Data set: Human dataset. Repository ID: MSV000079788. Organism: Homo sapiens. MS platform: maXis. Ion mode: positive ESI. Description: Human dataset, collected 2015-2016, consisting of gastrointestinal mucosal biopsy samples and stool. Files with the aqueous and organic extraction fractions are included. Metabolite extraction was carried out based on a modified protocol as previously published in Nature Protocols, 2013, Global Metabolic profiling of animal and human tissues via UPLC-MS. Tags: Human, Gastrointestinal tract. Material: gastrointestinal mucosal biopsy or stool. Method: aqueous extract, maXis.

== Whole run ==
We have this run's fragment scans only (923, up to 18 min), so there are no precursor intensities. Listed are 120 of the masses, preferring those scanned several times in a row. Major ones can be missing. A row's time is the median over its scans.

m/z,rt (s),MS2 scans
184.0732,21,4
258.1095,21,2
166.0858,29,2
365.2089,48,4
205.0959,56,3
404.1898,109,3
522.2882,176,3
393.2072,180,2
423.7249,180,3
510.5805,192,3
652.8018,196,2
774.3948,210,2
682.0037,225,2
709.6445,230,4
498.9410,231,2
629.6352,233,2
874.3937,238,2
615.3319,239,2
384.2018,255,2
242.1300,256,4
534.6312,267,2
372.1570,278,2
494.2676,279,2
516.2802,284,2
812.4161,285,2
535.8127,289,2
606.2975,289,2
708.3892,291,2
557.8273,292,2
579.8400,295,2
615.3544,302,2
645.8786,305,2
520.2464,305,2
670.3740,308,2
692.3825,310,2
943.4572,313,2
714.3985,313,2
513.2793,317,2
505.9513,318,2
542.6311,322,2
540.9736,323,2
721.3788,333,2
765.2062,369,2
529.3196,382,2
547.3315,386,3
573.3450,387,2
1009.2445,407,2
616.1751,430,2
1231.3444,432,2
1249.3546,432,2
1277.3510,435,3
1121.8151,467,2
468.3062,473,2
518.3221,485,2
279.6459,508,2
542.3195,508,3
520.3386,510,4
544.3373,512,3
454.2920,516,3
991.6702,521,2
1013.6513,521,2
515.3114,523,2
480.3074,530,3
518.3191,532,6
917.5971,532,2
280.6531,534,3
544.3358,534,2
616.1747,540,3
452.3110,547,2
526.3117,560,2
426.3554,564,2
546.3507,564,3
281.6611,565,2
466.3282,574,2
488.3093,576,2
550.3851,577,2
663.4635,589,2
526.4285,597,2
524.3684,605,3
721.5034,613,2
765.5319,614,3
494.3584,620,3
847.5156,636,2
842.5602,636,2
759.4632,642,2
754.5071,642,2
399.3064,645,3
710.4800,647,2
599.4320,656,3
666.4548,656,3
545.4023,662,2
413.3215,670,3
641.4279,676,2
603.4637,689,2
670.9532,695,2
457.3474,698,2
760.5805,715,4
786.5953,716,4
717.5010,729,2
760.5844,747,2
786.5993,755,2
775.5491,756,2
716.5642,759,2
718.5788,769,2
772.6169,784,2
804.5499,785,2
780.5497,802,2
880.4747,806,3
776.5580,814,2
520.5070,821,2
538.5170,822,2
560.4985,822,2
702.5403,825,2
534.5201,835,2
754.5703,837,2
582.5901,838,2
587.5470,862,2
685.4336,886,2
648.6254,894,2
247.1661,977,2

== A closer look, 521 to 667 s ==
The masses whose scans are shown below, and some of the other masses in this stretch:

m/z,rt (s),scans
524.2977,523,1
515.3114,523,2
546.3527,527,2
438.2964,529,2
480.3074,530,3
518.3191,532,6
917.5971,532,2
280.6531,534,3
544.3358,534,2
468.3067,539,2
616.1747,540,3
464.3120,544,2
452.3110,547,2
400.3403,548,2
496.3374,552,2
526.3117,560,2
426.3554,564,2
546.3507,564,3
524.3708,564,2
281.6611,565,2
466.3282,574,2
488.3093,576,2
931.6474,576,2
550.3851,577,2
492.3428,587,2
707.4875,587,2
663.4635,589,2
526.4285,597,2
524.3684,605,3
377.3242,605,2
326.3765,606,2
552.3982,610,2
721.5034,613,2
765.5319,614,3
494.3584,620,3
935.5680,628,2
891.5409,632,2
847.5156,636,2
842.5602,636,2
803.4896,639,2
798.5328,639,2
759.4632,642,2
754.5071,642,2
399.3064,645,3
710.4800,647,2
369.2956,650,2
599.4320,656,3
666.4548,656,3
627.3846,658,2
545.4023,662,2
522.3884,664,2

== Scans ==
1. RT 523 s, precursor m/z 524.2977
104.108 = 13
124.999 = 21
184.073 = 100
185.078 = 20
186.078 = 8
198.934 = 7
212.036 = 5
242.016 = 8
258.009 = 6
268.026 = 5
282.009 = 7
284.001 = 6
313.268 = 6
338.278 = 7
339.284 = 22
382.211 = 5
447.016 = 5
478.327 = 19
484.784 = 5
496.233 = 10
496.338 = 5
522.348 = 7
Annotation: A weak lead: LPS 18:1, C24H46NO9P, [M+H]+. Estimated probability 0.59.
Fragment ions: 104.108 C5H14NO+ | 124.999 C2H6O4P+ | 184.073 C5H15NO4P+

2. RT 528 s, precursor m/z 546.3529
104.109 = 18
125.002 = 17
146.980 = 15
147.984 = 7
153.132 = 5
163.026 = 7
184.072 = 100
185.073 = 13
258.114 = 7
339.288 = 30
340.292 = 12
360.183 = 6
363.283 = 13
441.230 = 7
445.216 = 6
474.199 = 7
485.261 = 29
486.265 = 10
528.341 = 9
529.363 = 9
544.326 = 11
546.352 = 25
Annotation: C28H53NO7P+; most likely C28H52NO7P as [M+H]+. No structure assigned. Estimated probability 0.74. Class: Glycerophospholipids. A better scan would help confirm this.
Fragment ions: 184.072 C5H15NO4P+ | 258.114 C15H16NO3+ | 339.288 C21H39O3+ | 546.352 C28H53NO7P+ (precursor)

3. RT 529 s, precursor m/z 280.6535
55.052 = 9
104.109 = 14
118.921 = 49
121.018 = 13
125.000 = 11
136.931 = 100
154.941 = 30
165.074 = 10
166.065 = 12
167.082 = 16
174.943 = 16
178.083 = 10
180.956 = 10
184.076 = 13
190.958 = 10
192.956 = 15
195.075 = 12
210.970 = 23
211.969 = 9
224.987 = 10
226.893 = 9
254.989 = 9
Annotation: Likely inorganic or metal-containing ion. A better scan would help confirm this. Estimated probability 0.77.

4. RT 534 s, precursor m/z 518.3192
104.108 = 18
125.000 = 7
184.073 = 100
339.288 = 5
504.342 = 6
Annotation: C26H49NO7P+; most likely C26H48NO7P as [M+H]+. No structure assigned. Estimated probability 0.87. Class: Glycerophospholipids.
Fragment ions: 104.108 C5H14NO+ | 125.000 C2H6O4P+ | 184.073 C5H15NO4P+ | 339.288 C21H39O3+

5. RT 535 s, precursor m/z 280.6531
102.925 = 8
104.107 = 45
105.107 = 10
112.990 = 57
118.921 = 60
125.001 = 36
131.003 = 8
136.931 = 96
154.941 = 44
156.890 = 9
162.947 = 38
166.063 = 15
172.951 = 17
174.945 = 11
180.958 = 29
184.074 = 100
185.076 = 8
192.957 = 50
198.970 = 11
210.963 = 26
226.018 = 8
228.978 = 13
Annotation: Likely inorganic or metal-containing ion. Estimated probability 0.80.

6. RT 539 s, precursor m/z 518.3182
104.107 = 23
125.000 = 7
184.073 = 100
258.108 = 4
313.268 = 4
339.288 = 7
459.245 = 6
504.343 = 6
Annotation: The ion is C26H49NO7P+. A better scan would help confirm this. Estimated probability 0.91.
Fragment ions: 104.107 C5H14NO+ | 125.000 C2H6O4P+ | 184.073 C5H15NO4P+ | 339.288 C21H39O3+

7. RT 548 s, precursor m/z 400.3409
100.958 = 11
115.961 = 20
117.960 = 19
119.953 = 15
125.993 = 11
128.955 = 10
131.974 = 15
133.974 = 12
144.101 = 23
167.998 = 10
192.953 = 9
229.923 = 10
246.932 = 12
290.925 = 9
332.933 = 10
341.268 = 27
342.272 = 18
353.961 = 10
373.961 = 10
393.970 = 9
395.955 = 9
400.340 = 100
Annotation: The ion is C23H46NO4+. Much of the strong signal is not assigned to this ion.

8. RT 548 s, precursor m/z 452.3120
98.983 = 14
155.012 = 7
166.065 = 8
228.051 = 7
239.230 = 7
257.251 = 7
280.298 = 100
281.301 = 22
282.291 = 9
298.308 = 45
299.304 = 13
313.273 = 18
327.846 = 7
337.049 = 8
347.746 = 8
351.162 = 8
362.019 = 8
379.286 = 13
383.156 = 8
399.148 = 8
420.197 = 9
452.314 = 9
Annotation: Ion formula probably C22H47NO6P+. Estimated probability 0.78.
Fragment ions: 98.983 H4O4P+ | 280.298 C19H38N+ | 313.273 C19H37O3+ | 452.314 C22H47NO6P+ (precursor)

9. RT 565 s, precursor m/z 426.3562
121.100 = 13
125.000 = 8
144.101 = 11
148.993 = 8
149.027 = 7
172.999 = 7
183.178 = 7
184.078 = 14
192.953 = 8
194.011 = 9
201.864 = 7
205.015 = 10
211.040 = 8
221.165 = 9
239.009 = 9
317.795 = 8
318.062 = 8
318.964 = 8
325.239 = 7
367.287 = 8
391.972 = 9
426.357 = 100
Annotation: Ion formula probably C25H48NO4+.

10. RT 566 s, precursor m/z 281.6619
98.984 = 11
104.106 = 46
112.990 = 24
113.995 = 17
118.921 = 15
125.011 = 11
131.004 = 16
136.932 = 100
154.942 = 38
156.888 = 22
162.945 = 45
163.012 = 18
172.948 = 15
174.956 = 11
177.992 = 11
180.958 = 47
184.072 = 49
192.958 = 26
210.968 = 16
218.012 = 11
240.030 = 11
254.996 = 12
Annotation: Likely inorganic or metal-containing ion. A better scan would help confirm this. Estimated probability 0.72.

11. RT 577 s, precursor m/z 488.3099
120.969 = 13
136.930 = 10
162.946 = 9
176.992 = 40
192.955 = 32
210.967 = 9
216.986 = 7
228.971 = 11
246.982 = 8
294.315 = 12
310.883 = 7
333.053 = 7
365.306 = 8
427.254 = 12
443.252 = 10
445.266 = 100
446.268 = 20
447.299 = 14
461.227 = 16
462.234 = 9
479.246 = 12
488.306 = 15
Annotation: A weak lead: LPE O-18:1, C23H48NO6P, [M+Na]+. Estimated probability 0.67.
Fragment ions: 120.969 C2H2O4P+ | 176.992 C3H7NaO5P+ | 294.315 C20H40N+ | 443.252 C21H41NaO6P+ (loss of C2H7N) | 445.266 C21H43NaO6P+ (loss of C2H5N) | 488.306 C23H48NNaO6P+ (precursor)

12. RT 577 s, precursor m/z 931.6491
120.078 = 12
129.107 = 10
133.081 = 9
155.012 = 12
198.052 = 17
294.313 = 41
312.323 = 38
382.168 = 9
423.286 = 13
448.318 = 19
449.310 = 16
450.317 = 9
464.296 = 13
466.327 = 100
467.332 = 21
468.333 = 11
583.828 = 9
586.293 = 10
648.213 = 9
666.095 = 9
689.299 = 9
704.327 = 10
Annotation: Elutes with scan 11, and the two masses fit one molecule, C23H48NO6P, as [M+Na]+ there and [2M+H]+ here. The ion is then C46H97N2O12P2+.
Fragment ions: 198.052 C5H13NO5P+ | 448.318 C23H47NO5P+

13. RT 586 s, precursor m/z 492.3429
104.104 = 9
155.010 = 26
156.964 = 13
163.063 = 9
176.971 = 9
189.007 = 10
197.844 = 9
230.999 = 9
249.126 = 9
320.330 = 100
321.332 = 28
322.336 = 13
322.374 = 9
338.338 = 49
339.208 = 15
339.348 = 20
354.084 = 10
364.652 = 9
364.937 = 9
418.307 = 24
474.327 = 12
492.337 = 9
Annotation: Ion formula probably C25H51NO6P+. Estimated probability 0.88.
Fragment ions: 155.010 C3H8O5P+ | 249.126 C11H22O4P+ | 320.330 C22H42N+ | 418.307 C22H45NO4P+ (loss of C3H6O2)

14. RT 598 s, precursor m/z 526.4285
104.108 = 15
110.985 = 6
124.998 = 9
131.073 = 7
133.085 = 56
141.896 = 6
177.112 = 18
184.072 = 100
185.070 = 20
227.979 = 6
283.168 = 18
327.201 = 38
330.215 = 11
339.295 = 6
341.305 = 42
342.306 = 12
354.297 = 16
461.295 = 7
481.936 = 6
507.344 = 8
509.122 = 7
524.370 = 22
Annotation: Small ions: 104.108 C5H14NO+. No formula scored well. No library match.

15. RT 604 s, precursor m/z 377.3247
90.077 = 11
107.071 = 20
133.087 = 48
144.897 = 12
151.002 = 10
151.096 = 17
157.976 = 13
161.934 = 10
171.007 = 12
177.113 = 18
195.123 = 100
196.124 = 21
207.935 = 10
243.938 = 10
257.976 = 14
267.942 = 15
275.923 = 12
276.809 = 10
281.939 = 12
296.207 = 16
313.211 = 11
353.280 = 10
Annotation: Tentatively 2-[2-[2-(2-tridecoxyethoxy)ethoxy]ethoxy]ethanol, CCCCCCCCCCCCCOCCOCCOCCOCCO or a related isomer (C21H44O5, [M+H]+). Estimated probability 0.50. Class: Organooxygen compounds.
Fragment ions: 107.071 C4H11O3+ | 151.096 C6H15O4+ | 195.123 C8H19O5+
Candidates for C21H44O5 [M+H]+, with the chance of each: 40% 2-[2-[2-(2-tridecoxyethoxy)ethoxy]ethoxy]ethanol, CCCCCCCCCCCCCOCCOCCOCCOCCO | 8% 2-[2-[2-(2-tridecan-6-yloxyethoxy)ethoxy]ethoxy]ethanol, CCCCCCCC(CCCCC)OCCOCCOCCOCCO | 7% 2-[2-[2-(2-tridecan-7-yloxyethoxy)ethoxy]ethoxy]ethanol, CCCCCCC(CCCCCC)OCCOCCOCCOCCO | 7% 2-[2-[2-(2-tridecan-5-yloxyethoxy)ethoxy]ethoxy]ethanol, CCCCCCCCC(CCCC)OCCOCCOCCOCCO | 3% 2-[2-[2-[2-(11-methyldodecoxy)ethoxy]ethoxy]ethoxy]ethanol, CC(C)CCCCCCCCCCOCCOCCOCCOCCO | 35% none of these

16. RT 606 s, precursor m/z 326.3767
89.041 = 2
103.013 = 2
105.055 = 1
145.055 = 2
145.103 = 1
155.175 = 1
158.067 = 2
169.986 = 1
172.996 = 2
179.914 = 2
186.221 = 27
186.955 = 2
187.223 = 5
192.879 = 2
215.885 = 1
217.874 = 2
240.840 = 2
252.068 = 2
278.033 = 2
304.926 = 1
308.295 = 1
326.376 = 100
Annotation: Tentatively Didecyl-dimethylammonium, CCCCCCCCCC[N+](C)(C)CCCCCCCCCC or a related isomer (C22H48N, [M]+). Estimated probability 0.58. Class: Organonitrogen compounds.
Fragment ions: 186.221 C12H28N+ | 326.376 C22H48N+ (precursor)

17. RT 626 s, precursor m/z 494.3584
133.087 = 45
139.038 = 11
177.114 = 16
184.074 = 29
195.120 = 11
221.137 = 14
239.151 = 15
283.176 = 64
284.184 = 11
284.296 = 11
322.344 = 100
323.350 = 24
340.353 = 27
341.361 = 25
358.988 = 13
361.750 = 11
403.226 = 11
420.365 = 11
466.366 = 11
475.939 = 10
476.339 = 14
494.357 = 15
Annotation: The ion is C25H53NO6P+. A better scan would help confirm this.

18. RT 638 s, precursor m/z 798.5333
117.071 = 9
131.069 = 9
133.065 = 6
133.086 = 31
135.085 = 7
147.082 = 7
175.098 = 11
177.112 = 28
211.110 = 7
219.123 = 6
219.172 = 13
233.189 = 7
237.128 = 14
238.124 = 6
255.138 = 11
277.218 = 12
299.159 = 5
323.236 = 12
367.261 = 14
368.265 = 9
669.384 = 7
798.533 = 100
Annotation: Small ions: 117.071 C9H9+. No formula scored well. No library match.

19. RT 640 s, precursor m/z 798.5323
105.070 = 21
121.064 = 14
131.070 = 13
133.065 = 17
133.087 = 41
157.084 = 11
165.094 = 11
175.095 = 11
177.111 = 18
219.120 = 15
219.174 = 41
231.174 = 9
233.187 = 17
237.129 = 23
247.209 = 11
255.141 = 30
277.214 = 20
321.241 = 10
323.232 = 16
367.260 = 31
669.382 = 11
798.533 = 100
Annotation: Small ions: 105.070 C8H9+. No formula scored well. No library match.

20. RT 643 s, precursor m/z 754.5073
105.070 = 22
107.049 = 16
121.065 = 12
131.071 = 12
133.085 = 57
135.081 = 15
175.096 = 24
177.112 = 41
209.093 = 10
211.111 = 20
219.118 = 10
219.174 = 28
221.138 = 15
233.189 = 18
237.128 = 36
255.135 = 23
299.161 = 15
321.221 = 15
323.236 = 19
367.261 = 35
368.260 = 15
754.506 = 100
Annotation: Small ions: 105.070 C8H9+. No formula scored well. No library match.

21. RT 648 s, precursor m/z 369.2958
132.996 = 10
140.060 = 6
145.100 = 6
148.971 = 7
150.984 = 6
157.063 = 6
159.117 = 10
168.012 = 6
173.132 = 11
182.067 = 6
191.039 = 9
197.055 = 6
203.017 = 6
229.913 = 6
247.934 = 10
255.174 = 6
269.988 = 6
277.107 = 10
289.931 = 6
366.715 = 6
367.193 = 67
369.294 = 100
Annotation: Small ions: 159.117 C12H15+. No formula scored well. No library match.

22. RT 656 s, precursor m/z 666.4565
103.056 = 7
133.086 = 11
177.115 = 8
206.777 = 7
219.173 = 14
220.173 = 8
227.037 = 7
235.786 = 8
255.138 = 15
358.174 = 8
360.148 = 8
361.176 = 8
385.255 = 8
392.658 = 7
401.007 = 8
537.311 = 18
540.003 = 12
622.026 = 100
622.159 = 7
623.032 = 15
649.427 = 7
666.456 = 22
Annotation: Small ions: 103.056 C8H7+. No formula scored well. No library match.

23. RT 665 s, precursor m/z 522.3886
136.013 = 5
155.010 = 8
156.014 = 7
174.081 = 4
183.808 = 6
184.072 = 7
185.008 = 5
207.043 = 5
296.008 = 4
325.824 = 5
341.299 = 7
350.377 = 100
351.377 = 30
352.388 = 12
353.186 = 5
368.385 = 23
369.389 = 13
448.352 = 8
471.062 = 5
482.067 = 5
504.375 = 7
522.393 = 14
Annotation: A weak lead: LPE O-22:1, C27H56NO6P, [M+H]+. Estimated probability 0.62.
Fragment ions: 155.010 C3H8O5P+ | 184.072 C5H15NO4P+ | 350.377 C24H48N+ | 522.393 C27H57NO6P+ (precursor)

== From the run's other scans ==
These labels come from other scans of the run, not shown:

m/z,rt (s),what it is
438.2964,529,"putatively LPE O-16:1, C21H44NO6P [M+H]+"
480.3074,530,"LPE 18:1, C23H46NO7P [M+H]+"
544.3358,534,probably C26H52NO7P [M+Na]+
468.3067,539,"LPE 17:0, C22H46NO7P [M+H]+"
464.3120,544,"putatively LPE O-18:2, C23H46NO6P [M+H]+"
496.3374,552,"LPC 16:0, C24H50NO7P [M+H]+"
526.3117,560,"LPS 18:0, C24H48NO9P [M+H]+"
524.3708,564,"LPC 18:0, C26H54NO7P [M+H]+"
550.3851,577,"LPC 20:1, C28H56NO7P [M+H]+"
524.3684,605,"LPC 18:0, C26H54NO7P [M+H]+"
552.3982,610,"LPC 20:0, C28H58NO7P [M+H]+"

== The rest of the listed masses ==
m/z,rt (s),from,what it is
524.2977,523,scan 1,"tentatively LPS 18:1, C24H46NO9P [M+H]+"
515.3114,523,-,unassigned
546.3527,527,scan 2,probably C28H52NO7P [M+H]+
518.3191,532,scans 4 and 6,probably C26H48NO7P [M+H]+
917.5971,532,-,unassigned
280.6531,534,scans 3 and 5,probably an inorganic or metal-containing ion
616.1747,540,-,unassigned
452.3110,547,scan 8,tentatively C22H47NO6P+
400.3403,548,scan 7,probably C23H46NO4+ (the spectrum may be mixed)
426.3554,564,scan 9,tentatively C25H48NO4+
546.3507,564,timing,probably [M+Na]+ of the molecule that gives 524.3708 (LPC 18:0)
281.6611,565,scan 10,probably an inorganic or metal-containing ion
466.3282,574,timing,probably [M+H]+ of the molecule that gives 488.3093 (tentatively LPE O-18:1)
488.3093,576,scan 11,"tentatively LPE O-18:1, C23H48NO6P [M+Na]+"
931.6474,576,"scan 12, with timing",probably [2M+H]+ of the molecule that gives 488.3093 (tentatively LPE O-18:1)
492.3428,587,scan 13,tentatively C25H51NO6P+
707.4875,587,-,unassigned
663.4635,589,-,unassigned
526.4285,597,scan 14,unassigned
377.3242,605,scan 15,"tentatively 2-[2-[2-(2-tridecoxyethoxy)ethoxy]ethoxy]ethanol or an isomer, C21H44O5 [M+H]+, usually a lab contaminant"
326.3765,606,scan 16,"tentatively Didecyl-dimethylammonium or an isomer, C22H48N [M]+, usually a lab contaminant"
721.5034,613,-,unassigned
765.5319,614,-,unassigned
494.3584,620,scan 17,probably C25H53NO6P+
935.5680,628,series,"likely a PEG-type polymer or detergent, one of a series 44.026 Da apart in neutral mass"
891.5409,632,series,"likely a PEG-type polymer or detergent, one of a series 44.026 Da apart in neutral mass"
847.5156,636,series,"likely a PEG-type polymer or detergent, one of a series 44.026 Da apart in neutral mass"
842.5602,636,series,"likely a PEG-type polymer or detergent, one of a series 44.026 Da apart in neutral mass"
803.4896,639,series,"likely a PEG-type polymer or detergent, one of a series 44.026 Da apart in neutral mass"
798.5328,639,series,"likely a PEG-type polymer or detergent, one of a series 44.026 Da apart in neutral mass"
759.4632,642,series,"likely a PEG-type polymer or detergent, one of a series 44.026 Da apart in neutral mass"
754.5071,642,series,"likely a PEG-type polymer or detergent, one of a series 44.026 Da apart in neutral mass"
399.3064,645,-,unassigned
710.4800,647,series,"likely a PEG-type polymer or detergent, one of a series 44.026 Da apart in neutral mass"
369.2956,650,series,"likely a PEG-type polymer or detergent, one of a series 44.026 Da apart in neutral mass"
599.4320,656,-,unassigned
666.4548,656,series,"likely a PEG-type polymer or detergent, one of a series 44.026 Da apart in neutral mass"
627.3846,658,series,"likely a PEG-type polymer or detergent, one of a series 44.026 Da apart in neutral mass"
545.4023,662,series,"likely a PEG-type polymer or detergent, one of a series 44.026 Da apart in neutral mass"
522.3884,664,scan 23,"tentatively LPE O-22:1, C27H56NO6P [M+H]+"

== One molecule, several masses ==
- At 564 s, 2 masses probably come from one molecule, LPC 18:0 (C26H54NO7P): 524.3708 [M+H]+ and 546.3507 [M+Na]+.
- At 576 s, 3 masses probably come from one molecule, tentatively LPE O-18:1 (C23H48NO6P): 488.3093 [M+Na]+, 466.3282 [M+H]+ and 931.6474 [2M+H]+.